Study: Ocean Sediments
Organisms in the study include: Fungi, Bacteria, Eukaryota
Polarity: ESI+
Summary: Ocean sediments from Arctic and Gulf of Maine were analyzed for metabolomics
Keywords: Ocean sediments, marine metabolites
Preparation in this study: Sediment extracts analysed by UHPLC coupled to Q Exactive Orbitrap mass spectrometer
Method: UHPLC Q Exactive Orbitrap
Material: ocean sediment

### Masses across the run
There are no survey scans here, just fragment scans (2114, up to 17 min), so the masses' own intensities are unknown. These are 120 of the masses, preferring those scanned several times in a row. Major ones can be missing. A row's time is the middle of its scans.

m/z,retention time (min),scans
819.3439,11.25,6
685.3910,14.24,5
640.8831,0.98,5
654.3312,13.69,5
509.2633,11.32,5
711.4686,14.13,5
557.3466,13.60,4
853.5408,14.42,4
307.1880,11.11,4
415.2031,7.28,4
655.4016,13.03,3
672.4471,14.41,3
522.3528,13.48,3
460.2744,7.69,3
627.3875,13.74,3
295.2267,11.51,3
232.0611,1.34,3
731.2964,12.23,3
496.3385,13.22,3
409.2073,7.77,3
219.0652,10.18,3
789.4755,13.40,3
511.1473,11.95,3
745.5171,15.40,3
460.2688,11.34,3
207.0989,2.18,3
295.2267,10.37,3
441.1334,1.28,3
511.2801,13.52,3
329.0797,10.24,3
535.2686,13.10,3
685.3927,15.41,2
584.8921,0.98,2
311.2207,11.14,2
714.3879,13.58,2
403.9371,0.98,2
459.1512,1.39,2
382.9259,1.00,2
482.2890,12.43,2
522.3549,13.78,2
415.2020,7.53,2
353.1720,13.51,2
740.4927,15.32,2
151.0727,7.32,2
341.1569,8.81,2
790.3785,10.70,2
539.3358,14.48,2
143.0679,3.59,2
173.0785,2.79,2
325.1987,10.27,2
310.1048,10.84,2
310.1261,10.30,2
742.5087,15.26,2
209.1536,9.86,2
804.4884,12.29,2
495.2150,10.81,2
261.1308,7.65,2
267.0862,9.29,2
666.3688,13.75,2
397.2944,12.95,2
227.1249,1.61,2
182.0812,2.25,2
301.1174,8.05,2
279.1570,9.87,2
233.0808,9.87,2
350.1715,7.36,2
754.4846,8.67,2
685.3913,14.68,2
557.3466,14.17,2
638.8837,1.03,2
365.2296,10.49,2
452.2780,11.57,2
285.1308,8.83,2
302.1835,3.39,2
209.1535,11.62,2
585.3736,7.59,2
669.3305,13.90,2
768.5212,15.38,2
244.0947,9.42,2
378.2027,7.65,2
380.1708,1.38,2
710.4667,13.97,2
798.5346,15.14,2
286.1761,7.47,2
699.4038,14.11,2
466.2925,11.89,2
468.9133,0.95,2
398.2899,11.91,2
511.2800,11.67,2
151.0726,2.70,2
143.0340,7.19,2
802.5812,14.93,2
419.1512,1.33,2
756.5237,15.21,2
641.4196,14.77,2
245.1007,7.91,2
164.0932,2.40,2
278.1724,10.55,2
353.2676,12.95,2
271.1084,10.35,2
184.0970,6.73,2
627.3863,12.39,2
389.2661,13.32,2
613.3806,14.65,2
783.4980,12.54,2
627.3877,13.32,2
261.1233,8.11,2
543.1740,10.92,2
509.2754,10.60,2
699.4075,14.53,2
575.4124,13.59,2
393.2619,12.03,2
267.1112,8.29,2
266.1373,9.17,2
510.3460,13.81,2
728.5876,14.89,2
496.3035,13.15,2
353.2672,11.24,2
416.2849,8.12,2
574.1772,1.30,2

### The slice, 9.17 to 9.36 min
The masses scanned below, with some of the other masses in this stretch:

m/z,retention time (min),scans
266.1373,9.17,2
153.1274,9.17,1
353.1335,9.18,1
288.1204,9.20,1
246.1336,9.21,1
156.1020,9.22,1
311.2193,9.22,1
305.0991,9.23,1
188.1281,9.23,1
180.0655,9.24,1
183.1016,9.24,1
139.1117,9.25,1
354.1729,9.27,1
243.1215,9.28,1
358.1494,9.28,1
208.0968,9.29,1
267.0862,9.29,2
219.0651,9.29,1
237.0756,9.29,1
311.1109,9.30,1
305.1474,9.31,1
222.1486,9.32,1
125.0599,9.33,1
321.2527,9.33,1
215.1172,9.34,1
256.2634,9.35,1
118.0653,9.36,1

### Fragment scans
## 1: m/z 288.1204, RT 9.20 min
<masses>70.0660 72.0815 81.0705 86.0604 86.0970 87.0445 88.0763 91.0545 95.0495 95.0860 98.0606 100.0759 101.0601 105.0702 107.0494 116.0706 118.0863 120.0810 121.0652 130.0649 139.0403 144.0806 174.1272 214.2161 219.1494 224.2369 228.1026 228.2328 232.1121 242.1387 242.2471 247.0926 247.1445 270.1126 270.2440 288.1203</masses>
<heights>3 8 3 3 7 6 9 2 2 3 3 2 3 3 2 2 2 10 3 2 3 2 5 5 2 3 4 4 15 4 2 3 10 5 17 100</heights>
Ion C14H19NNaO4+, likely [M+Na]+ of C14H19NO4; structure open. Another ion of the same compound would help confirm this. Confidence 0.89.
Annotated peaks:
  288.1203 precursor
  228.1026 C14H14NO2+
  174.1272 C12H16N+
  144.0806 C10H10N+
  139.0403 C7H7O3+
  130.0649 C9H8N+
  121.0652 C8H9O+
  120.0810 C8H10N+
  118.0863 C5H12NO2+
  116.0706 C5H10NO2+
  107.0494 C7H7O+
  105.0702 C8H9+
  101.0601 C5H9O2+
  100.0759 C5H10NO+
  98.0606 C5H8NO+
  95.0860 C7H11+
  95.0495 C6H7O+
  91.0545 C7H7+
  88.0763 C4H10NO+
  87.0445 C4H7O2+
  86.0970 C5H12N+
  86.0604 C4H8NO+
  81.0705 C6H9+
  72.0815 C4H10N+
  70.0660 C4H8N+

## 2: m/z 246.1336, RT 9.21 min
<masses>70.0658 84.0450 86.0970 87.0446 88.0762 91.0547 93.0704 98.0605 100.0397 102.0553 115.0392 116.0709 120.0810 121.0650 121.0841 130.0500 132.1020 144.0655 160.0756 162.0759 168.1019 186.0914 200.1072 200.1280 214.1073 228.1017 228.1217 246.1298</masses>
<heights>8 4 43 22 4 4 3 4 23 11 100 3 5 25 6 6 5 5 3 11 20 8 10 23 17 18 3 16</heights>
Ion C11H20NO5+, likely [M+H]+ of C11H19NO5; structure open. Confidence 0.99.
Annotated peaks:
  214.1073 C10H16NO4+
  200.1280 C10H18NO3+
  168.1019 C9H14NO2+
  162.0759 C6H12NO4+
  144.0655 C6H10NO3+
  132.1020 C6H14NO2+
  130.0500 C5H8NO3+
  121.0650 C8H9O+
  120.0810 C8H10N+
  115.0392 C5H7O3+
  102.0553 C4H8NO2+
  100.0397 C4H6NO2+
  91.0547 C7H7+
  88.0762 C4H10NO+
  87.0446 C4H7O2+
  86.0970 C5H12N+
  84.0450 C4H6NO+
  70.0658 C4H8N+

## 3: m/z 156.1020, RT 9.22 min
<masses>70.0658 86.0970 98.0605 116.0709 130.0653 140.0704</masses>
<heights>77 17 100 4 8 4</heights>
Composition C8H14NO2+; not identified further. Confidence 0.99.
Annotated peaks:
  98.0605 C5H8NO+
  86.0970 C5H12N+
  70.0658 C4H8N+

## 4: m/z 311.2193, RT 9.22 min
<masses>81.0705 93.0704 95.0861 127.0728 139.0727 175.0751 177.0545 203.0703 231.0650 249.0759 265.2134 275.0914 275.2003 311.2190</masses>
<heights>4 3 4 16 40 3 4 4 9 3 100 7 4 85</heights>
Neutral losses: CH2O2 to 265.2134. No confident formula. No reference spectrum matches.

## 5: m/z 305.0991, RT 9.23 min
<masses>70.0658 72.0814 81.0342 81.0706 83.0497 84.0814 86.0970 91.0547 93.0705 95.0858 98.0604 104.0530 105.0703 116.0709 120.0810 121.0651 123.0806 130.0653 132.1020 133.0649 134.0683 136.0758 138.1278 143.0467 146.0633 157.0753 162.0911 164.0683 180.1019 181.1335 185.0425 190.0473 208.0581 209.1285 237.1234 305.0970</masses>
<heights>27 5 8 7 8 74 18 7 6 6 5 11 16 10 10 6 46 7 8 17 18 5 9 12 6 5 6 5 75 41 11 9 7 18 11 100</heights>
Neutral losses: C6H10O5 to 143.0467. Fragments with one fitting formula: 136.0758 C8H10NO+, 132.1020 C6H14NO2+, 130.0653 C9H8N+, 123.0806 C8H11O+, 121.0651 C8H9O+, 116.0709 C5H10NO2+, 105.0703 C8H9+, 98.0604 C5H8NO+, 95.0858 C7H11+, 93.0705 C7H9+, 91.0547 C7H7+, 86.0970 C5H12N+, 84.0814 C5H10N+, 83.0497 C5H7O+, 81.0706 C6H9+, 81.0342 C5H5O+, 72.0814 C4H10N+, 70.0658 C4H8N+. Tentative formulas, best first: C12H21N2O3S2+, score 0.23. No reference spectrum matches.

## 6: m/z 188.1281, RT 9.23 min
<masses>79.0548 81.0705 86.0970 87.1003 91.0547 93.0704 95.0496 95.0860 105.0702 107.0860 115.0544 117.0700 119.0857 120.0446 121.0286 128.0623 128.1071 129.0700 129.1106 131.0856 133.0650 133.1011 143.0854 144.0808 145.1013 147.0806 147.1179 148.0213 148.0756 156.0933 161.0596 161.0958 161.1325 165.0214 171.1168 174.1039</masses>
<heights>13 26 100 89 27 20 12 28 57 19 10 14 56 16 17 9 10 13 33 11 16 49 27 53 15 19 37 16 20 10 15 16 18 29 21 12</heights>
Ion C9H18NO3+, likely [M+H]+ of C9H17NO3; structure open. Some main peaks are unassigned, so the spectrum may be mixed.

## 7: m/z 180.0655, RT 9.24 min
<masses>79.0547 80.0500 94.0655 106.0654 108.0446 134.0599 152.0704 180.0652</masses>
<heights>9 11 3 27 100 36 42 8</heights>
Composition C9H10NO3+; not identified further. Confidence 1.00.
Ranked candidates:
  2-[2-formyl-5-(hydroxymethyl)pyrrol-1-yl]propanoic acid, CC(C(=O)O)n1c(C=O)ccc1CO as [M+H-H2O]+ (in silico): 0.17
  CC1C(=O)OCc2ccc(C=O)n21 as [M+H]+: 0.04
  other: 0.79
Annotated peaks:
  180.0652 precursor
  152.0704 C8H10NO2+
  134.0599 C8H8NO+
  108.0446 C6H6NO+
  106.0654 C7H8N+
  80.0500 C5H6N+
  79.0547 C6H7+

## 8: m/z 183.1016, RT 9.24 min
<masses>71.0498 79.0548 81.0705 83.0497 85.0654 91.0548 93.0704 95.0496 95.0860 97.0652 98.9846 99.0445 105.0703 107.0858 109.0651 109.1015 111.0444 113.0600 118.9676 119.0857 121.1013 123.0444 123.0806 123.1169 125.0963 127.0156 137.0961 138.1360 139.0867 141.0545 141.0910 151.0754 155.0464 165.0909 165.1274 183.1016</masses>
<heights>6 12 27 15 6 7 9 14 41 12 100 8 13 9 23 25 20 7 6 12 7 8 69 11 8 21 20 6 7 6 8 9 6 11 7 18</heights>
Composition C10H15O3+; not identified further. Confidence 0.99.
Annotated peaks:
  183.1016 precursor
  165.0909 C10H13O2+
  151.0754 C9H11O2+
  141.0910 C8H13O2+
  141.0545 C7H9O3+
  137.0961 C9H13O+
  125.0963 C8H13O+
  123.0806 C8H11O+
  123.0444 C7H7O2+
  121.1013 C9H13+
  119.0857 C9H11+
  113.0600 C6H9O2+
  111.0444 C6H7O2+
  109.1015 C8H13+
  109.0651 C7H9O+
  107.0858 C8H11+
  105.0703 C8H9+
  99.0445 C5H7O2+
  97.0652 C6H9O+
  95.0860 C7H11+
  95.0496 C6H7O+
  93.0704 C7H9+
  91.0548 C7H7+
  85.0654 C5H9O+
  83.0497 C5H7O+
  81.0705 C6H9+
  79.0548 C6H7+
  71.0498 C4H7O+

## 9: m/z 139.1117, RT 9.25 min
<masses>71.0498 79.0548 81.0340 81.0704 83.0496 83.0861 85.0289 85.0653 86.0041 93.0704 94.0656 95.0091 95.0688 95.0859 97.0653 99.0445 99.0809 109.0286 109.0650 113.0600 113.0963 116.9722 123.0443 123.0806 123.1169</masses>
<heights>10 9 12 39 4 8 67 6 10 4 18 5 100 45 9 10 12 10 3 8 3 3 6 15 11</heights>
Composition C9H15O+; not identified further. Some main peaks are unassigned, so the spectrum may be mixed.

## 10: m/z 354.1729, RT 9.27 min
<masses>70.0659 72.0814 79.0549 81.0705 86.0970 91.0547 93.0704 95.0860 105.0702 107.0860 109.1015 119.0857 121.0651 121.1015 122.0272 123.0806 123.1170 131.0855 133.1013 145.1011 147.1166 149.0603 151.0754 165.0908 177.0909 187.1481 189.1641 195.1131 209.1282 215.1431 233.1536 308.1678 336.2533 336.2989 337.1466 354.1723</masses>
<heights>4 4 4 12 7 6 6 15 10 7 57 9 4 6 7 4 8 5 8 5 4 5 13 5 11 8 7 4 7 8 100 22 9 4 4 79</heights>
Ion C18H28NO4S+, likely [M+H]+ of C18H27NO4S; structure open. Confidence 0.95.
Annotated peaks:
  354.1723 precursor
  337.1466 C18H25O4S+
  308.1678 C17H26NO2S+
  233.1536 C15H21O2+
  215.1431 C15H19O+
  189.1641 C14H21+
  187.1481 C14H19+
  177.0909 C11H13O2+
  165.0908 C10H13O2+
  151.0754 C9H11O2+
  149.0603 C9H9O2+
  147.1166 C11H15+
  145.1011 C11H13+
  133.1013 C10H13+
  131.0855 C10H11+
  123.1170 C9H15+
  122.0272 C3H8NO2S+
  121.1015 C9H13+
  119.0857 C9H11+
  109.1015 C8H13+
  107.0860 C8H11+
  105.0702 C8H9+
  95.0860 C7H11+
  93.0704 C7H9+
  91.0547 C7H7+
  86.0970 C5H12N+
  81.0705 C6H9+
  79.0549 C6H7+
  72.0814 C4H10N+
  70.0659 C4H8N+

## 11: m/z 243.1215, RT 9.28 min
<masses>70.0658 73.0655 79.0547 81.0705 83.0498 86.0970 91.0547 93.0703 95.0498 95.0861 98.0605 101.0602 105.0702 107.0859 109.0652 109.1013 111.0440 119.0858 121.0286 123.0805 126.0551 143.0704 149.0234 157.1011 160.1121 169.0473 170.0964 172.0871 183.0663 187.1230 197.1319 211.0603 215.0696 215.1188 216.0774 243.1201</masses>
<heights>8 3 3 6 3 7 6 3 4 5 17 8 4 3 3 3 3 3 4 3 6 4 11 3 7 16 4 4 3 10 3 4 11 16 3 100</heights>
Fragments with one fitting formula: 157.1011 C12H13+, 143.0704 C7H11O3+, 123.0805 C8H11O+, 119.0858 C9H11+, 111.0440 C6H7O2+, 109.1013 C8H13+, 109.0652 C7H9O+, 107.0859 C8H11+, 105.0702 C8H9+, 101.0602 C5H9O2+, 98.0605 C5H8NO+, 95.0861 C7H11+, 95.0498 C6H7O+, 93.0703 C7H9+, 91.0547 C7H7+, 86.0970 C5H12N+, 83.0498 C5H7O+, 81.0705 C6H9+, 79.0547 C6H7+, 73.0655 C4H9O+, 70.0658 C4H8N+. No confident formula. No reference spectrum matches.

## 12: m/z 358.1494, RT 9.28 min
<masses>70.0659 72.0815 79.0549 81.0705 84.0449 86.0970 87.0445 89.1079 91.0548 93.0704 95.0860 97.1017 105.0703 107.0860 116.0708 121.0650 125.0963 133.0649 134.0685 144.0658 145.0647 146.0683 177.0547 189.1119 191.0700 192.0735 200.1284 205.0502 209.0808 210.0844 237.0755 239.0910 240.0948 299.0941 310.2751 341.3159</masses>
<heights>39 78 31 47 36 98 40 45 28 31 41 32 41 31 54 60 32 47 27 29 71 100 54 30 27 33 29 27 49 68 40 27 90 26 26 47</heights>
Fragments with one fitting formula: 145.0647 C10H9O+, 144.0658 C6H10NO3+, 125.0963 C8H13O+, 121.0650 C8H9O+, 116.0708 C5H10NO2+, 107.0860 C8H11+, 105.0703 C8H9+, 97.1017 C7H13+, 95.0860 C7H11+, 93.0704 C7H9+, 91.0548 C7H7+, 89.1079 C4H13N2+, 87.0445 C4H7O2+, 86.0970 C5H12N+, 84.0449 C4H6NO+, 81.0705 C6H9+, 79.0549 C6H7+, 72.0815 C4H10N+, 70.0659 C4H8N+. No confident formula. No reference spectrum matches.

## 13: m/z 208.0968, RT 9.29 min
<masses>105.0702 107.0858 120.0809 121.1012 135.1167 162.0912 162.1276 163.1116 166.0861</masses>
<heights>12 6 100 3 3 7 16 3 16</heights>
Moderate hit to N-acetylphenylalanine, CC(=O)NC(Cc1ccccc1)C(=O)O; C11H13NO3 as [M+H]+. The formula is firmer than the structure.
Annotated peaks:
  166.0861 C9H12NO2+
  162.0912 C10H12NO+
  120.0809 C8H10N+

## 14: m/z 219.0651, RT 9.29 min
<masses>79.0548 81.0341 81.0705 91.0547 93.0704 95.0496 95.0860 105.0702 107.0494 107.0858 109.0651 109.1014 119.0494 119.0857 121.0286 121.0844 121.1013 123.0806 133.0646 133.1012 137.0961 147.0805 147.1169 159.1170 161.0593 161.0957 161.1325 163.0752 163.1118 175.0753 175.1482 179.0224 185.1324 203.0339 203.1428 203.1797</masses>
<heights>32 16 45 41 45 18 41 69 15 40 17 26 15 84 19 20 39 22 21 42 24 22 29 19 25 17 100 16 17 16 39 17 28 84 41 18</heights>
Neutral losses: CO2 to 175.0753, C3H2O3 to 133.0646. Fragments with one fitting formula: 109.0651 C7H9O+, 107.0858 C8H11+, 107.0494 C7H7O+, 105.0702 C8H9+, 95.0860 C7H11+, 95.0496 C6H7O+, 93.0704 C7H9+, 91.0547 C7H7+, 81.0705 C6H9+, 81.0341 C5H5O+, 79.0548 C6H7+. No confident formula. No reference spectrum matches.

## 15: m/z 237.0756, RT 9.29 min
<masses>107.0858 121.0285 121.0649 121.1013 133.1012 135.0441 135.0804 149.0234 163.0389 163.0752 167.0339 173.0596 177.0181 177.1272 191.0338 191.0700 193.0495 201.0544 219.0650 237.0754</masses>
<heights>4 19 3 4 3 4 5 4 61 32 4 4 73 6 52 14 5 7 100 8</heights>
Composition C12H13O5+; not identified further. Confidence 1.00. Class: Isocoumarins and derivatives.
Annotated peaks:
  237.0754 precursor
  219.0650 C12H11O4+
  201.0544 C12H9O3+
  193.0495 C10H9O4+
  191.0700 C11H11O3+
  191.0338 C10H7O4+
  177.0181 C9H5O4+
  173.0596 C11H9O2+
  163.0752 C10H11O2+
  163.0389 C9H7O3+
  135.0804 C9H11O+
  135.0441 C8H7O2+
  121.0285 C7H5O2+

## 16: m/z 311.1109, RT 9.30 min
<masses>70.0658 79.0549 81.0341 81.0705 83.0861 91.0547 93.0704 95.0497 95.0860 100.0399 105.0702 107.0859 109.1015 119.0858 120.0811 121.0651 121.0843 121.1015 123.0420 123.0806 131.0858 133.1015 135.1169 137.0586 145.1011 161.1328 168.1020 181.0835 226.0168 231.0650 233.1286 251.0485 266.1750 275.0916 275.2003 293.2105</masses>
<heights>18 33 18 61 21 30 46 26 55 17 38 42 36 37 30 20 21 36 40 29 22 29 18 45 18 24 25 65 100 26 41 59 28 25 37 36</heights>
Neutral losses: 2 H2O to 275.0916. Fragments with one fitting formula: 145.1011 C11H13+, 135.1169 C10H15+, 133.1015 C10H13+, 131.0858 C10H11+, 123.0806 C8H11O+, 121.1015 C9H13+, 121.0651 C8H9O+, 120.0811 C8H10N+, 119.0858 C9H11+, 109.1015 C8H13+, 107.0859 C8H11+, 105.0702 C8H9+, 100.0399 C4H6NO2+, 95.0860 C7H11+, 95.0497 C6H7O+, 93.0704 C7H9+, 91.0547 C7H7+, 83.0861 C6H11+, 81.0705 C6H9+, 81.0341 C5H5O+, 79.0549 C6H7+, 70.0658 C4H8N+. No confident formula. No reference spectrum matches.

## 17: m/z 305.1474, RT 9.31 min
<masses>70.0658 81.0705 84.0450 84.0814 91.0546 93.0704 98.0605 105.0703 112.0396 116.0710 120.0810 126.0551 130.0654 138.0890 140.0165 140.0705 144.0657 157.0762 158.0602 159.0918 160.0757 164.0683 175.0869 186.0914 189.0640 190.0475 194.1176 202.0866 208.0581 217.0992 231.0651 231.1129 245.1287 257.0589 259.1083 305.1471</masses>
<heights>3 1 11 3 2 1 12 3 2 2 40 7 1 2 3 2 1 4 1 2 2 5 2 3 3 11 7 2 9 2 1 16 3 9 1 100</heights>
Fragments with one fitting formula: 140.0705 C7H10NO2+, 126.0551 C6H8NO2+, 120.0810 C8H10N+, 116.0710 C5H10NO2+, 105.0703 C8H9+, 98.0605 C5H8NO+, 84.0814 C5H10N+, 84.0450 C4H6NO+, 70.0658 C4H8N+. No confident formula. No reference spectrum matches.

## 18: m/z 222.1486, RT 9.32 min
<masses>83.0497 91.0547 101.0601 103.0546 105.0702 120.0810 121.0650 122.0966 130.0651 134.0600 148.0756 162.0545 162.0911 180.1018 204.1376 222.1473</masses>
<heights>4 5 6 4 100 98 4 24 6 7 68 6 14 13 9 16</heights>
Ion formula probably C13H20NO2+. Another ion of the same compound would help confirm this. Confidence 0.61.
Annotated peaks:
  222.1473 precursor
  180.1018 C10H14NO2+
  162.0911 C10H12NO+
  148.0756 C9H10NO+
  134.0600 C8H8NO+
  122.0966 C8H12N+
  120.0810 C8H10N+
  105.0702 C8H9+
  103.0546 C8H7+
  101.0601 C5H9O2+
  91.0547 C7H7+

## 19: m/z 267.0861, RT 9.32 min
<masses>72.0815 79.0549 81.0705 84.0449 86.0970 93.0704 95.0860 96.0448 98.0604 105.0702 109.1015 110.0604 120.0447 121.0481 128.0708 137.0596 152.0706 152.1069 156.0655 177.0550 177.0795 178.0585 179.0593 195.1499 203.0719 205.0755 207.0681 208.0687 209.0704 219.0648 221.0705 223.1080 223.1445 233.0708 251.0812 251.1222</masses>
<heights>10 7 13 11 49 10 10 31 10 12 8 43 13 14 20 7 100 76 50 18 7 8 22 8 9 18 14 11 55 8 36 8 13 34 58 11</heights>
Fragments with one fitting formula: 156.0655 C7H10NO3+, 128.0708 C6H10NO2+, 110.0604 C6H8NO+, 109.1015 C8H13+, 105.0702 C8H9+, 98.0604 C5H8NO+, 96.0448 C5H6NO+, 95.0860 C7H11+, 93.0704 C7H9+, 86.0970 C5H12N+, 84.0449 C4H6NO+, 81.0705 C6H9+, 79.0549 C6H7+, 72.0815 C4H10N+. No confident formula. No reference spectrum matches.

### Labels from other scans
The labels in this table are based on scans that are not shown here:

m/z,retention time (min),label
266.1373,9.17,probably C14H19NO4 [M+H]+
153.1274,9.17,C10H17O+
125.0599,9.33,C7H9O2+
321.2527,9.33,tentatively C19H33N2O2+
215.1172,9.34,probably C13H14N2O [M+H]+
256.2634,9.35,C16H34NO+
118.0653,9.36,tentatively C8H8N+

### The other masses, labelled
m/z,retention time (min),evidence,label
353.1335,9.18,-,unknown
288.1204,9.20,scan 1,probably C14H19NO4 [M+Na]+
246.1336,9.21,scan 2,probably C11H19NO5 [M+H]+
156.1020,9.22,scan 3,C8H14NO2+
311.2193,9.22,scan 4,unknown
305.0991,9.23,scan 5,unknown
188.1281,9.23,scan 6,probably C9H17NO3 [M+H]+ (the spectrum may be mixed)
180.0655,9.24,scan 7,C9H10NO3+
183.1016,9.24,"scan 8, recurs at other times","C10H15O3+ (perhaps background, or a peak's tail)"
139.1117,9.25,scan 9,probably C9H15O+ (the spectrum may be mixed)
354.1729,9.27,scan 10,probably C18H27NO4S [M+H]+
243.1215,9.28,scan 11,unknown
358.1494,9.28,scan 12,unknown
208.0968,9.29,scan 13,"tentatively N-acetylphenylalanine or an isomer, C11H13NO3 [M+H]+"
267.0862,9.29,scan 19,unknown
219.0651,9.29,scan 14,unknown
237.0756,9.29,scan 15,C12H13O5+
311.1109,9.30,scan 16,unknown
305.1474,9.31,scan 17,unknown
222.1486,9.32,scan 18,tentatively C13H20NO2+